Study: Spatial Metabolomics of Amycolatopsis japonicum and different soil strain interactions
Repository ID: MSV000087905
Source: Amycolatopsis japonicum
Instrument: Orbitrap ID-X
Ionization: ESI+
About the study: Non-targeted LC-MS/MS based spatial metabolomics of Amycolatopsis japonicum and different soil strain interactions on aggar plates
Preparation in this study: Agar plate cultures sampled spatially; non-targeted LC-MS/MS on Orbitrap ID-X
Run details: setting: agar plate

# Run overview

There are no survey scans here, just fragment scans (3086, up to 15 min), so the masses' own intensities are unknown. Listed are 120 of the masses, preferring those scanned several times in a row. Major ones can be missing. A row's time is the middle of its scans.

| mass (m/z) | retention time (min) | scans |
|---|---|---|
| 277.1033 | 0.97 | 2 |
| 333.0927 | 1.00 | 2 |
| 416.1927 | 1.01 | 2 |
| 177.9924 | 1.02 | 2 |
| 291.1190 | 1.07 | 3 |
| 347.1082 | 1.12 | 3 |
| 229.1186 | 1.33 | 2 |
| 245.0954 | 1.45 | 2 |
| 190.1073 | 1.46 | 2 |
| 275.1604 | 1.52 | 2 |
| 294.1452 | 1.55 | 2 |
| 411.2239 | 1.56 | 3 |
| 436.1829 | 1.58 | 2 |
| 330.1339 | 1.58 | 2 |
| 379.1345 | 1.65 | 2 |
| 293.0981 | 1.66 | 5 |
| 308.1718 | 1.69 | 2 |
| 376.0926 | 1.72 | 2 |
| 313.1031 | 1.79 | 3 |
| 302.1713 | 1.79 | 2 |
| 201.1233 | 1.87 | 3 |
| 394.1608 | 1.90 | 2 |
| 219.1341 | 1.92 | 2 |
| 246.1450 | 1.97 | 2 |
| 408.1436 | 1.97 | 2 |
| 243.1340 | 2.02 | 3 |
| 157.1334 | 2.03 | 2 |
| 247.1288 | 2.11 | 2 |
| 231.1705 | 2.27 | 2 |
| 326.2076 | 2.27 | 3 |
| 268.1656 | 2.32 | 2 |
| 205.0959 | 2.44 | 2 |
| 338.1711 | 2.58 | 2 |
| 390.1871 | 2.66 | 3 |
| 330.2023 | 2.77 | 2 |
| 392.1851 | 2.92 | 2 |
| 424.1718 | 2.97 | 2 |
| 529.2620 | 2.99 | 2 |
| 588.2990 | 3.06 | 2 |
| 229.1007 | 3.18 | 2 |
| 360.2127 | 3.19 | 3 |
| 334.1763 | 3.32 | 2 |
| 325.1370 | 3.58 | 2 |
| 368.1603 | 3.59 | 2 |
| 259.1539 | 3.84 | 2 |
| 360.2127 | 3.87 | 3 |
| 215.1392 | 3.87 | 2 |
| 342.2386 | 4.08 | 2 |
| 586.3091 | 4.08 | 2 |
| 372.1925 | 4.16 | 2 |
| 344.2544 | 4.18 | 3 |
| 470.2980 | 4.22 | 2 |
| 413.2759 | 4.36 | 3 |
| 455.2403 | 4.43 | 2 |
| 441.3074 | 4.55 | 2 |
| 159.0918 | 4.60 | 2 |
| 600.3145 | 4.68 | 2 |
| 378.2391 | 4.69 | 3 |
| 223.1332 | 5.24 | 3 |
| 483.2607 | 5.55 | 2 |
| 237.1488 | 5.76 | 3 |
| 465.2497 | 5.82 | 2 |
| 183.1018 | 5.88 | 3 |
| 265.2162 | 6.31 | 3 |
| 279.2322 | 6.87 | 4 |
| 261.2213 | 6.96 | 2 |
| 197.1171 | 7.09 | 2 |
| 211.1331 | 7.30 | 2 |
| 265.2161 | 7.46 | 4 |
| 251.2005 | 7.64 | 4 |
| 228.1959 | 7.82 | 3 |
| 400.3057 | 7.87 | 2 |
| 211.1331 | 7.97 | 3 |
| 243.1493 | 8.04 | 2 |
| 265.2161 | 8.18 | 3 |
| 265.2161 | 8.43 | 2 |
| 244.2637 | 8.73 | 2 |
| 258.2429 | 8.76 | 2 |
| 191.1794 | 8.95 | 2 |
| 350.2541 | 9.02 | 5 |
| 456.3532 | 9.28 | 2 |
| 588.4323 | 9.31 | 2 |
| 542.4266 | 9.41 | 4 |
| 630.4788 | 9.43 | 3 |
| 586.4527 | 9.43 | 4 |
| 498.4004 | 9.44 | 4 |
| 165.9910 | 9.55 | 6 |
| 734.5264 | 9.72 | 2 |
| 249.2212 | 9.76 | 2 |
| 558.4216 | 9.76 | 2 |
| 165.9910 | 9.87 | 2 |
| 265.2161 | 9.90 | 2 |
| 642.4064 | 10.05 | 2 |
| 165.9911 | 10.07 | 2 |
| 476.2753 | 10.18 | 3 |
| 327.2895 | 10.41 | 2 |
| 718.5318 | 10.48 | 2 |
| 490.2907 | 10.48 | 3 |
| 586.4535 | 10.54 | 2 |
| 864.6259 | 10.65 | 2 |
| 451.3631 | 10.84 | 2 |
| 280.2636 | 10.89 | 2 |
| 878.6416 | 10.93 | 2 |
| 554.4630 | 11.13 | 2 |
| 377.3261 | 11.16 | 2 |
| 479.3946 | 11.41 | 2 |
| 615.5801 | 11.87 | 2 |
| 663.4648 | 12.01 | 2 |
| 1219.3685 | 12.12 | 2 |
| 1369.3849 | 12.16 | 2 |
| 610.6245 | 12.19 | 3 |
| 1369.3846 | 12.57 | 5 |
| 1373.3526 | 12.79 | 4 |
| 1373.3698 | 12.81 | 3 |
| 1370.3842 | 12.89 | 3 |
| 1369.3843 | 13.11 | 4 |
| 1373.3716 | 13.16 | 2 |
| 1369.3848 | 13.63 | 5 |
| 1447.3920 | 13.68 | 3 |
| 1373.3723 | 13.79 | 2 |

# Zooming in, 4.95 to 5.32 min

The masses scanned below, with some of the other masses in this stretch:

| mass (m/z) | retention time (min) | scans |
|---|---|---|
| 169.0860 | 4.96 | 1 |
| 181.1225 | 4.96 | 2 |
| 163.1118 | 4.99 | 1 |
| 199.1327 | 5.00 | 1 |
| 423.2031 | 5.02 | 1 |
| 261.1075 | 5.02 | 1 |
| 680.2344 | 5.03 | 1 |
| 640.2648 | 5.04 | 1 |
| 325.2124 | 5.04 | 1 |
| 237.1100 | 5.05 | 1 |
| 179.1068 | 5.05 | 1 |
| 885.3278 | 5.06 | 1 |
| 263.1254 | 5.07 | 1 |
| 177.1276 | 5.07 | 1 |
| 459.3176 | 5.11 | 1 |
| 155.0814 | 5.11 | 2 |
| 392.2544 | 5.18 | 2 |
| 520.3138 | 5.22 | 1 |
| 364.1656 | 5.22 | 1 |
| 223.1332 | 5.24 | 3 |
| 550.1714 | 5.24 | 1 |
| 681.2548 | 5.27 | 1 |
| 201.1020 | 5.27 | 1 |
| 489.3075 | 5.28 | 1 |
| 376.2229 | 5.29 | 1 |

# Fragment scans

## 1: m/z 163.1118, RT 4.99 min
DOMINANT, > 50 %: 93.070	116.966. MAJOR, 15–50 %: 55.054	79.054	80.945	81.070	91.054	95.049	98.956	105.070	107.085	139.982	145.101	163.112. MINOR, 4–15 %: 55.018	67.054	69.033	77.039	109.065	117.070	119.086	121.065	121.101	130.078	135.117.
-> Ion formula C11H15O+; adduct and structure open.
Assigned peaks:
- 163.112 = C11H15O+ precursor
- 145.101 = C11H13+ (loss of H2O)
- 135.117 = C10H15+ (loss of CO)
- 121.101 = C9H13+ (loss of C2H2O)
- 121.065 = C8H9O+ (loss of C3H6)
- 119.086 = C9H11+ (loss of C2H4O)
- 117.070 = C9H9+ (loss of C2H6O)
- 109.065 = C7H9O+ (loss of C4H6)
- 107.085 = C8H11+ (loss of C3H4O)
- 105.070 = C8H9+ (loss of C3H6O)
- 95.049 = C6H7O+ (loss of C5H8)
- 93.070 = C7H9+ (loss of C4H6O)
- 91.054 = C7H7+ (loss of C4H8O)
- 81.070 = C6H9+ (loss of C5H6O)
- 79.054 = C6H7+ (loss of C5H8O)
- 77.039 = C6H5+ (loss of C5H10O)
- 69.033 = C4H5O+ (loss of C7H10)
- 67.054 = C5H7+ (loss of C6H8O)
- 55.054 = C4H7+ (loss of C7H8O)
- 55.018 = C3H3O+ (loss of C8H12)

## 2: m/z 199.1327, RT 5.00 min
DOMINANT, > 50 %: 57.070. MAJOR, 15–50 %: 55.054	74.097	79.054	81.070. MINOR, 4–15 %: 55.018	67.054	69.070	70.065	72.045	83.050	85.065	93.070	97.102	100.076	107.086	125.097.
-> Ion formula C11H19O3+; adduct and structure open.
Assigned peaks:
- 125.097 = C8H13O+ (loss of C3H6O2)
- 107.086 = C8H11+ (loss of C3H8O3)
- 97.102 = C7H13+ (loss of C4H6O3)
- 93.070 = C7H9+ (loss of C4H10O3)
- 85.065 = C5H9O+ (loss of C6H10O2)
- 83.050 = C5H7O+ (loss of C6H12O2)
- 81.070 = C6H9+ (loss of C5H10O3)
- 79.054 = C6H7+ (loss of C5H12O3)
- 69.070 = C5H9+ (loss of C6H10O3)
- 67.054 = C5H7+ (loss of C6H12O3)
- 57.070 = C4H9+ (loss of C7H10O3)
- 55.054 = C4H7+ (loss of C7H12O3)
- 55.018 = C3H3O+ (loss of C8H16O2)

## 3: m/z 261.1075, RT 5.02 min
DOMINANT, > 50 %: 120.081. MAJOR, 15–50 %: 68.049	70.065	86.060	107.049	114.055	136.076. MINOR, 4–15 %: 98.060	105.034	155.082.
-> Ranked ion formulas (unconfirmed): C10H17N2O6+, score 0.65. Top candidate: [M+H]+ of C10H16N2O6. Assuming C10H17N2O6+: fragments: 155.082 C7H11N2O2+, 136.076 C8H10NO+, 120.081 C8H10N+, 114.055 C5H8NO2+, 107.049 C7H7O+, 105.034 C7H5O+, 98.060 C5H8NO+, 86.060 C4H8NO+, 70.065 C4H8N+, 68.049 C4H6N+.

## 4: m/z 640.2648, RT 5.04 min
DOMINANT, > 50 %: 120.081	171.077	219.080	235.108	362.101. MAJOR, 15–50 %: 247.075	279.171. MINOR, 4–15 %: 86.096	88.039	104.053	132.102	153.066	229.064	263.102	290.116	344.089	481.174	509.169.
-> Tentatively CSCCC(NC(=O)C(CC(=O)O)NC(=O)C(Cc1ccccc1)NC(=O)C(N)CC(=O)O)C(=O)NC(CC(C)C)C(=O)O or a related isomer (C28H41N5O10S, [M+H]+). Class: Polypeptides.
Assigned peaks:
- 509.169 = C22H29N4O8S+ (loss of C6H13NO2)
- 481.174 = C21H29N4O7S+ (loss of C7H13NO3)
- 362.101 = C13H20N3O7S+
- 279.171 = C15H23N2O3+
- 263.102 = C13H15N2O4+
- 235.108 = C12H15N2O3+
- 171.077 = C7H11N2O3+
- 153.066 = C7H9N2O2+
- 132.102 = C6H14NO2+
- 120.081 = C8H10N+
- 104.053 = C4H10NS+
- 88.039 = C3H6NO2+
- 86.096 = C5H12N+

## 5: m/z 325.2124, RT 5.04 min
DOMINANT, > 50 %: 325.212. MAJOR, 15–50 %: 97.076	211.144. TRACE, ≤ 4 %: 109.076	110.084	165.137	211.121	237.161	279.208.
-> Ion formula C17H29N2O4+; adduct and structure open. Class: Carboxylic acids and derivatives.
Assigned peaks:
- 325.212 = C17H29N2O4+ precursor
- 211.144 = C11H19N2O2+ (loss of C6H10O2)
- 109.076 = C6H9N2+
- 97.076 = C5H9N2+

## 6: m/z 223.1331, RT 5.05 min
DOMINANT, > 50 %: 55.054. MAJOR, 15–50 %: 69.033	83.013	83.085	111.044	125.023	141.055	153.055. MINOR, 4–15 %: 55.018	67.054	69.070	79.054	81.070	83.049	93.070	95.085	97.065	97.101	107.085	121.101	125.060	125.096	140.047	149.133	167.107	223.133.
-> Ion formula C13H19O3+; adduct and structure open.
Assigned peaks:
- 223.133 = C13H19O3+ precursor
- 167.107 = C10H15O2+ (loss of C3H4O)
- 153.055 = C8H9O3+ (loss of C5H10)
- 149.133 = C11H17+ (loss of C2H2O3)
- 141.055 = C7H9O3+ (loss of C6H10)
- 125.096 = C8H13O+ (loss of C5H6O2)
- 125.060 = C7H9O2+ (loss of C6H10O)
- 125.023 = C6H5O3+ (loss of C7H14)
- 121.101 = C9H13+ (loss of C4H6O3)
- 111.044 = C6H7O2+ (loss of C7H12O)
- 107.085 = C8H11+ (loss of C5H8O3)
- 97.101 = C7H13+ (loss of C6H6O3)
- 97.065 = C6H9O+ (loss of C7H10O2)
- 95.085 = C7H11+ (loss of C6H8O3)
- 93.070 = C7H9+ (loss of C6H10O3)
- 83.085 = C6H11+ (loss of C7H8O3)
- 83.049 = C5H7O+ (loss of C8H12O2)
- 83.013 = C4H3O2+ (loss of C9H16O)
- 81.070 = C6H9+ (loss of C7H10O3)
- 79.054 = C6H7+ (loss of C7H12O3)
- 69.070 = C5H9+ (loss of C8H10O3)
- 69.033 = C4H5O+ (loss of C9H14O2)
- 67.054 = C5H7+ (loss of C8H12O3)
- 55.054 = C4H7+ (loss of C9H12O3)
- 55.018 = C3H3O+ (loss of C10H16O2)

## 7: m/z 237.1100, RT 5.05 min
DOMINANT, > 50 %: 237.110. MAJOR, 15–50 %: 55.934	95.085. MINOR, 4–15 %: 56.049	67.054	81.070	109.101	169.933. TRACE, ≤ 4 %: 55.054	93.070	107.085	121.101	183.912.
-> By mass alone: 121.101 C9H13+, 109.101 C8H13+, 95.085 C7H11+, 93.070 C7H9+, 81.070 C6H9+, 67.054 C5H7+, 56.049 C3H6N+, 55.054 C4H7+.

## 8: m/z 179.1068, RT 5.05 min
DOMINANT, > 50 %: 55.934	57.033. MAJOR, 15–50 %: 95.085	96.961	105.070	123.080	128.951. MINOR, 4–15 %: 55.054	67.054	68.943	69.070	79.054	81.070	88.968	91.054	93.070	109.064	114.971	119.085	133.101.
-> Ion formula C11H15O2+; adduct and structure open. Much of the strong signal is not assigned to this ion.

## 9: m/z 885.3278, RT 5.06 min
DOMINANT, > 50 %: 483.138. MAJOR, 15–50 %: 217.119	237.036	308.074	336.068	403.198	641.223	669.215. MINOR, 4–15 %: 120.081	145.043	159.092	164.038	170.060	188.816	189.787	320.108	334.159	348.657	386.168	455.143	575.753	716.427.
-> By mass alone: 159.092 C10H11N2+, 120.081 C8H10N+.

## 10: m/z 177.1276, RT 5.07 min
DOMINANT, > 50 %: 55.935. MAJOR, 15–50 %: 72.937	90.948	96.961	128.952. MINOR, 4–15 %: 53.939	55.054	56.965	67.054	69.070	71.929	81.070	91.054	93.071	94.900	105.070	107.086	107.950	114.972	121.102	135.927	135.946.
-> Best ion formula, uncertain: C12H17O+. Much of the strong signal is not assigned to this ion.

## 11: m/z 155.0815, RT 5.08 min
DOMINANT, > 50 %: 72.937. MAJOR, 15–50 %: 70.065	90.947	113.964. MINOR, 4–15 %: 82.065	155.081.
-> Best ion formula, uncertain: C7H11N2O2+. Much of the strong signal is not assigned to this ion.

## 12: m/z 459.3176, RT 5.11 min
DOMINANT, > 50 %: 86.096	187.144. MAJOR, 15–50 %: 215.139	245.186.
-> Ion C22H43N4O6+, likely [M+H]+ of C22H42N4O6; structure open.
Assigned peaks:
- 245.186 = C12H25N2O3+
- 215.139 = C10H19N2O3+
- 187.144 = C9H19N2O2+
- 86.096 = C5H12N+

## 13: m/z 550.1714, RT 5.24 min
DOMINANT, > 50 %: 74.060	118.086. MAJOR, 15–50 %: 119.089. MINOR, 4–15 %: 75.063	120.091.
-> By mass alone: 118.086 C5H12NO2+, 74.060 C3H8NO+. Ranked ion formulas (unconfirmed): C29H28NO10+, score 0.32.

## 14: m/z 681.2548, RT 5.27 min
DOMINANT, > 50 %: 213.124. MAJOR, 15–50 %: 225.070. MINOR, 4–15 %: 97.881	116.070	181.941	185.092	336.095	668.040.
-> By mass alone: 116.070 C5H10NO2+. Ranked ion formulas (unconfirmed): C24H45N2O20+, score 0.17.

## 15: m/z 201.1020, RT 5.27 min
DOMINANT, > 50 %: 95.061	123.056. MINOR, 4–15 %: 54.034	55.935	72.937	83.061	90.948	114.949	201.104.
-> Best ion formula, uncertain: C12H13N2O+. This spectrum alone may not be enough to confirm it.
Assigned peaks:
- 201.104 = C12H13N2O+ precursor
- 123.056 = C6H7N2O+ (loss of C6H6)
- 95.061 = C5H7N2+ (loss of C7H6O)
- 83.061 = C4H7N2+ (loss of C8H6O)
- 54.034 = C3H4N+ (loss of C9H9NO)
Candidates for C12H12N2O [M+H]+, with the chance of each:
- 3-benzyl-5-methyl-1H-pyrazin-2-one, Cc1c[nH]c(=O)c(Cc2ccccc2)n1: 10%
- Cc1cnc(Cc2ccccc2)c(=O)[nH]1 (in silico): 4%
- not listed: 86%

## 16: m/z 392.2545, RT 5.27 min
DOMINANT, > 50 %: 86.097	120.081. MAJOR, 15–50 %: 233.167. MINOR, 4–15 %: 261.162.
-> Tentatively Leu-Leu-Phe, CC(C)CC(N)C(=O)NC(CC(C)C)C(=O)NC(Cc1ccccc1)C(=O)O or a related isomer (C21H33N3O4, [M+H]+). Class: Polypeptides. A better scan would help confirm this.
Assigned peaks:
- 120.081 = C8H10N+
- 86.097 = C5H12N+
Candidates for C21H33N3O4 [M+H]+, with the chance of each:
- Leu-Leu-Phe, CC(C)CC(N)C(=O)NC(CC(C)C)C(=O)NC(Cc1ccccc1)C(=O)O: 19%
- Ile-Leu-Phe, CCC(C)C(N)C(=O)NC(CC(C)C)C(=O)NC(Cc1ccccc1)C(=O)O: 5%
- Leu-Ile-Phe, CCC(C)C(NC(=O)C(N)CC(C)C)C(=O)NC(Cc1ccccc1)C(=O)O: 4%
- Ile-Ile-Phe, CCC(C)C(N)C(=O)NC(C(=O)NC(Cc1ccccc1)C(=O)O)C(C)CC: 3%
- not listed: 69%

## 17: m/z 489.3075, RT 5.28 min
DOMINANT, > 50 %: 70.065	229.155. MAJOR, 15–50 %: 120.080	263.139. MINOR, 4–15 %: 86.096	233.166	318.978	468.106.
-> Ion C26H41N4O5+, likely [M+H]+ of C26H40N4O5; structure open. Class: Polypeptides.
Assigned peaks:
- 263.139 = C14H19N2O3+
- 229.155 = C11H21N2O3+
- 120.080 = C8H10N+
- 86.096 = C5H12N+
- 70.065 = C4H8N+

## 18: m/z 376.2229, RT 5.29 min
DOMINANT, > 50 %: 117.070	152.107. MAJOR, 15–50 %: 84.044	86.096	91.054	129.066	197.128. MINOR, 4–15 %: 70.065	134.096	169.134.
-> Best ion formula, uncertain: C20H30N3O4+. Another ion of the same compound would help confirm this.
Assigned peaks:
- 197.128 = C10H17N2O2+ (loss of C10H13NO2)
- 169.134 = C9H17N2O+
- 152.107 = C9H14NO+
- 134.096 = C9H12N+
- 129.066 = C5H9N2O2+
- 117.070 = C9H9+
- 91.054 = C7H7+
- 86.096 = C5H12N+
- 84.044 = C4H6NO+
- 70.065 = C4H8N+

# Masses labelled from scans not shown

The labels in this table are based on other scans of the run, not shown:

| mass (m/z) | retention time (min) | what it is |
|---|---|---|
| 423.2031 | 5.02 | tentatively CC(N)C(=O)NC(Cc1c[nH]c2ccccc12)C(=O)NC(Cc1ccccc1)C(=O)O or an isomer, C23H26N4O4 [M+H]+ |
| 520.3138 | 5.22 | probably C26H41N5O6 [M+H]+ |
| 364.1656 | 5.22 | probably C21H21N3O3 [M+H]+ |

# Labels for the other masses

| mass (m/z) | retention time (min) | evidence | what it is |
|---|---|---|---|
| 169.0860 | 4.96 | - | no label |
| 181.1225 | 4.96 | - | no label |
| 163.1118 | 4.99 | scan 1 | C11H15O+ |
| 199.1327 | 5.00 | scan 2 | C11H19O3+ |
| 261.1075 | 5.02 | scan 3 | no label |
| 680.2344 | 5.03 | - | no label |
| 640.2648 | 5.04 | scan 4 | tentatively CSCCC(NC(=O)C(CC(=O)O)NC(=O)C(Cc1ccccc1)NC(=O)C(N)CC(=O)O)C(=O)NC(CC(C)C)C(=O)O or an isomer, C28H41N5O10S [M+H]+ |
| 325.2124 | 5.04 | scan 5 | C17H29N2O4+ |
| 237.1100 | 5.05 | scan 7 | no label |
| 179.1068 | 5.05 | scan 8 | probably C11H15O2+ (the spectrum may be mixed) |
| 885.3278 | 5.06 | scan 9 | no label |
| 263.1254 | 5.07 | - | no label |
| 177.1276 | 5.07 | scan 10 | tentatively C12H17O+ (the spectrum may be mixed) |
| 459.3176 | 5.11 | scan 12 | probably C22H42N4O6 [M+H]+ |
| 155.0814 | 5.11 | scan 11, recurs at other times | tentatively C7H11N2O2+ (the spectrum may be mixed) (perhaps background, or a peak's tail) |
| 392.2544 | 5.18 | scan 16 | tentatively Leu-Leu-Phe or an isomer, C21H33N3O4 [M+H]+ |
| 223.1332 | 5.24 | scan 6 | C13H19O3+ |
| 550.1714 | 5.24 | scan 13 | no label |
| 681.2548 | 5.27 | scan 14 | no label |
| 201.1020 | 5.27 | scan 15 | tentatively C12H13N2O+ |
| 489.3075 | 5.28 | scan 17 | probably C26H40N4O5 [M+H]+ |
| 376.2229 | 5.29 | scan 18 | tentatively C20H30N3O4+ |